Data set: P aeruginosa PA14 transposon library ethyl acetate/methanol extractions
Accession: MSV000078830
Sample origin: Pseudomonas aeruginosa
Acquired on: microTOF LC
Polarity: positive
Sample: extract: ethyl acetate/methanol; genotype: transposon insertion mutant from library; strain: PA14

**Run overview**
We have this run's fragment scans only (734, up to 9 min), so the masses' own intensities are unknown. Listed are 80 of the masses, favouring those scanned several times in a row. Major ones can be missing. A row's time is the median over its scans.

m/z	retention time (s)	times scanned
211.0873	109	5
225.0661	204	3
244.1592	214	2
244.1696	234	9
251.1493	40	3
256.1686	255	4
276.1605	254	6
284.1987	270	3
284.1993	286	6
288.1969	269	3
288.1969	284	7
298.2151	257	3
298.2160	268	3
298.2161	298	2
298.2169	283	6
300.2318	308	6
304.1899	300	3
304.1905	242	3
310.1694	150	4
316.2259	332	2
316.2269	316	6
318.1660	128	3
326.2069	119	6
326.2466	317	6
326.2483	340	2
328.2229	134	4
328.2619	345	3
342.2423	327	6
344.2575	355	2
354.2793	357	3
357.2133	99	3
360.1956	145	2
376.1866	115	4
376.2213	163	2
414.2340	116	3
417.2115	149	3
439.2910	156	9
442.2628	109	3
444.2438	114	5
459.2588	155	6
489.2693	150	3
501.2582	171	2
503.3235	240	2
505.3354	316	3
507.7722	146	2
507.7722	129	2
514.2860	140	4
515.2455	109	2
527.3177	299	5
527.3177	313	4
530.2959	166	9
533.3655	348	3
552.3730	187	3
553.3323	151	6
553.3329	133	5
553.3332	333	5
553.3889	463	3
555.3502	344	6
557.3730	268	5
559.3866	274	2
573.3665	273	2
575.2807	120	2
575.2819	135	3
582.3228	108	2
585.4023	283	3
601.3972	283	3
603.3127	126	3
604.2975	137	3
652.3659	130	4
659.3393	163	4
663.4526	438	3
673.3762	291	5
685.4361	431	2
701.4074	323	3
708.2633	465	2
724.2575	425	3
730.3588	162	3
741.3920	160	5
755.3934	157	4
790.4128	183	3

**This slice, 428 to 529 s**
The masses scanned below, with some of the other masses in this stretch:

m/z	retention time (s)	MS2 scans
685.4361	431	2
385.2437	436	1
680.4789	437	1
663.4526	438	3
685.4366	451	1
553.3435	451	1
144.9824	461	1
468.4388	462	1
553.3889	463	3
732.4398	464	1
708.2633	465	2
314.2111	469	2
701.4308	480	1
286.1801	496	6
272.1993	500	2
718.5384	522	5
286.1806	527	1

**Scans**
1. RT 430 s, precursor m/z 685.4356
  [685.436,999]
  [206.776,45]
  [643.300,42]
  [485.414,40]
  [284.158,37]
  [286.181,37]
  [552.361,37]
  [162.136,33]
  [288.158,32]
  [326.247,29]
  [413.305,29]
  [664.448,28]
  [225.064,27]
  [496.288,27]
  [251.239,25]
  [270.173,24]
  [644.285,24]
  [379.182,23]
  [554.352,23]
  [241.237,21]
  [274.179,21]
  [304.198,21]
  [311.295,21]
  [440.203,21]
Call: Best ion formula, uncertain: C42H63NaO4P+. Class: Organic phosphoric acids and derivatives. This ion alone may not settle the call.
Peak formulas, by exact mass:
- 685.436 = C42H63NaO4P+ precursor
- 251.239 = C17H31O+
- 225.064 = C9H15NaO3P+

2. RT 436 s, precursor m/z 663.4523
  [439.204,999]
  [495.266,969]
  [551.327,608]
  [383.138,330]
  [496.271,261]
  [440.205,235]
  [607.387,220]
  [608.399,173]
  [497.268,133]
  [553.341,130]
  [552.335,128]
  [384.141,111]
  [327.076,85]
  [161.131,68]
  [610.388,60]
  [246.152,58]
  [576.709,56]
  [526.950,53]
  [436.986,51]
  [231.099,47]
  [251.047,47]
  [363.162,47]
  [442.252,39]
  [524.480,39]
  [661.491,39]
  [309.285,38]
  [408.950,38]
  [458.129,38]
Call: [M+H]+ of C42H63O4P, probably Tris(2,4-di-tert-butylphenyl)phosphate, CC(C)(C)c1ccc(OP(=O)(Oc2ccc(C(C)(C)C)cc2C(C)(C)C)Oc2ccc(C(C)(C)C)cc2C(C)(C)C)c(C(C)(C)C)c1. Class: Organic phosphoric acids and derivatives.
Peak formulas, by exact mass:
- 607.387 = C38H56O4P+ (C4H8 lost)
- 553.341 = C34H50O4P+
- 551.327 = C34H48O4P+
- 495.266 = C30H40O4P+
- 439.204 = C26H32O4P+
- 383.138 = C22H24O4P+
- 327.076 = C18H16O4P+
- 161.131 = C12H17+
Ranked candidates for C42H63O4P [M+H]+:
- Tris(2,4-di-tert-butylphenyl)phosphate, CC(C)(C)c1ccc(OP(=O)(Oc2ccc(C(C)(C)C)cc2C(C)(C)C)Oc2ccc(C(C)(C)C)cc2C(C)(C)C)c(C(C)(C)C)c1 (0.82)
- none of these (0.18)

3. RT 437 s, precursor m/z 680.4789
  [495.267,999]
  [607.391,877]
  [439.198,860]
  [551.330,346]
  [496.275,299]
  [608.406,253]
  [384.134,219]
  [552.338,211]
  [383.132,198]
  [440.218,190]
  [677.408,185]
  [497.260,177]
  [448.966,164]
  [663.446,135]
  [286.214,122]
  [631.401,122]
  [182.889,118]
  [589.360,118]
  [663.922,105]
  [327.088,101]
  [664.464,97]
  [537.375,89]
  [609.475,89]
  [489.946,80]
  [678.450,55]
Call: Comes out with scan 2, and the two masses fit one molecule, C42H63O4P, as [M+H]+ there and [M+NH4]+ here. The ion is then C42H67NO4P+.
Peak formulas, by exact mass:
- 663.446 = C42H64O4P+ (NH3 lost)
- 607.391 = C38H56O4P+ (C4H11N lost)
- 551.330 = C34H48O4P+
- 495.267 = C30H40O4P+
- 439.198 = C26H32O4P+
- 384.134 = C21H23NO4P+

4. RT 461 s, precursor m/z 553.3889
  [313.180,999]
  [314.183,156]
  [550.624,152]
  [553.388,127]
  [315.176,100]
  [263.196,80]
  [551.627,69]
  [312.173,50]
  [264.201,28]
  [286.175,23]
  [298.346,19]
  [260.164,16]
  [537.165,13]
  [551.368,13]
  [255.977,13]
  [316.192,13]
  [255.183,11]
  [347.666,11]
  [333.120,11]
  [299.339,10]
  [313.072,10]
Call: Best ion formula, uncertain: C30H58NaO5S+.
Peak formulas, by exact mass:
- 553.388 = C30H58NaO5S+ precursor
- 263.196 = C15H28NaO2+
Ranked candidates for C30H58O5S [M+Na]+:
- Didodecyl 3,3'-sulphinylbispropionate, CCCCCCCCCCCCOC(=O)CC[S+]([O-])CCC(=O)OCCCCCCCCCCCC (0.37)
- none of these (0.63)

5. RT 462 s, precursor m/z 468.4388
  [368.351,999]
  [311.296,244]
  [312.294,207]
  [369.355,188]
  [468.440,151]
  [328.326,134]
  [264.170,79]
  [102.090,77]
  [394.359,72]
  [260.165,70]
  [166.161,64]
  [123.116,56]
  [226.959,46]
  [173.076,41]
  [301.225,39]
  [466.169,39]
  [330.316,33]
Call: [M+H]+ of C29H57NO3; a weak lead is CCCCCCCCCCCCCCCCCC(=O)OCCN1C(C)(C)CC(O)CC1(C)C or something close to it. Class: Fatty Acyls.
Peak formulas, by exact mass:
- 468.440 = C29H58NO3+ precursor
- 368.351 = C23H46NO2+
- 311.296 = C20H39O2+
- 123.116 = C9H15+
- 102.090 = C5H12NO+

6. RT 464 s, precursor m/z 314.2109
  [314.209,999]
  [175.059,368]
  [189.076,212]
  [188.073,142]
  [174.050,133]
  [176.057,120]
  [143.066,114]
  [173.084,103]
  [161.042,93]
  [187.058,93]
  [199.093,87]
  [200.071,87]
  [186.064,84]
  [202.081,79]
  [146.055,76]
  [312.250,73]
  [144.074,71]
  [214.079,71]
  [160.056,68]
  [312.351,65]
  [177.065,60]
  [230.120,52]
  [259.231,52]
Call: Likely formula C20H27NO2 ([M+H]+, ion C20H28NO2+).

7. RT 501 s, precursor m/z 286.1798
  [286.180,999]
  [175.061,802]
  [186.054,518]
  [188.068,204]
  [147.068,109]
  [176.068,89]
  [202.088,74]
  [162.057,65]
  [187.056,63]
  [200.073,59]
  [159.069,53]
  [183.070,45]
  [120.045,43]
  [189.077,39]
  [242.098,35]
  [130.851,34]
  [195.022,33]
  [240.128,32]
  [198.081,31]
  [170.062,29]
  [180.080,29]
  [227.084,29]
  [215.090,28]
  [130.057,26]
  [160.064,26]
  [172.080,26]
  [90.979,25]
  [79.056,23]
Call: Likely calcium adduct ion: CaC15H29NNa+.

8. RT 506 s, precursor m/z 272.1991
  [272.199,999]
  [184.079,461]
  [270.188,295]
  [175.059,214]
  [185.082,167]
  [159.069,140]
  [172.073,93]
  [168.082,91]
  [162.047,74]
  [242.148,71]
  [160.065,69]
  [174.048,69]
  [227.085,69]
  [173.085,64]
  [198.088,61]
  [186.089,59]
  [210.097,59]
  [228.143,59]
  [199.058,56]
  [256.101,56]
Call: Likely formula C18H25NO ([M+H]+, ion C18H26NO+).

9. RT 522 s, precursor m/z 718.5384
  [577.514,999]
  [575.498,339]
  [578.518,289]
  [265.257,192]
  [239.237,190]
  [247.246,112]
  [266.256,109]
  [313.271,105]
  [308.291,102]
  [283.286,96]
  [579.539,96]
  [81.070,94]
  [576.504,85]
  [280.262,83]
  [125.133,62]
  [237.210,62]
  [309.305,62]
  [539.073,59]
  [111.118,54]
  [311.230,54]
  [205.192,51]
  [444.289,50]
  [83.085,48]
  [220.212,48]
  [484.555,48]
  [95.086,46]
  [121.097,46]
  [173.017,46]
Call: Likely the lipid PE 34:1 (C39H76NO8P, [M+H]+).
Peak formulas, by exact mass:
- 579.539 = C37H71O4+
- 444.289 = C23H43NO5P+
- 313.271 = C19H37O3+
- 308.291 = C20H38NO+
- 280.262 = C18H34NO+
- 239.237 = C16H31O+
- 125.133 = C9H17+
- 111.118 = C8H15+
- 95.086 = C7H11+
- 83.085 = C6H11+
- 81.070 = C6H9+

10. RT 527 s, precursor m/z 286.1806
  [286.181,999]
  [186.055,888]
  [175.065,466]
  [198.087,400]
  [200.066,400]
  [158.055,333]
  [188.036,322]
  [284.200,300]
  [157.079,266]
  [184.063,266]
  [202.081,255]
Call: The ion is C18H24NO2+. A better scan would help confirm this. Some main peaks are unassigned, so the spectrum may be mixed.

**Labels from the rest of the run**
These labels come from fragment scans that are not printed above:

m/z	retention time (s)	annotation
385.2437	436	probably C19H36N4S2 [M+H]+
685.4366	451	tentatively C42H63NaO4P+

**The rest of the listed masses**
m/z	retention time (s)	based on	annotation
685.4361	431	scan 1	tentatively C42H63NaO4P+
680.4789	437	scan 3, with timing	probably [M+NH4]+ of the molecule that gives 663.4526 (likely Tris(2,4-di-tert-butylphenyl)phosphate), usually a lab contaminant
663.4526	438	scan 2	likely Tris(2,4-di-tert-butylphenyl)phosphate, C42H63O4P [M+H]+, usually a lab contaminant
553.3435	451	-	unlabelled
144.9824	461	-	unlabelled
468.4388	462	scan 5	tentatively CCCCCCCCCCCCCCCCCC(=O)OCCN1C(C)(C)CC(O)CC1(C)C or an isomer, C29H57NO3 [M+H]+, usually a lab contaminant
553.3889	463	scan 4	tentatively C30H58NaO5S+
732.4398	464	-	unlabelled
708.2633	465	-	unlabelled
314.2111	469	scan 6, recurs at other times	probably C20H27NO2 [M+H]+ (perhaps background, or a peak's tail)
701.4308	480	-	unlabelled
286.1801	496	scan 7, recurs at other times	probably a calcium adduct ion (perhaps background, or a peak's tail)
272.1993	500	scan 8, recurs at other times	probably C18H25NO [M+H]+ (perhaps background, or a peak's tail)
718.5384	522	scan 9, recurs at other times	likely PE 34:1, C39H76NO8P [M+H]+ (perhaps background, or a peak's tail)
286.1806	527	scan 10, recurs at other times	probably C18H24NO2+ (the spectrum may be mixed) (perhaps background, or a peak's tail)

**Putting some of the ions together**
- At 438 s, 2 masses probably come from one molecule, likely Tris(2,4-di-tert-butylphenyl)phosphate (C42H63O4P), usually a lab contaminant: 663.4526 [M+H]+ and 680.4789 [M+NH4]+.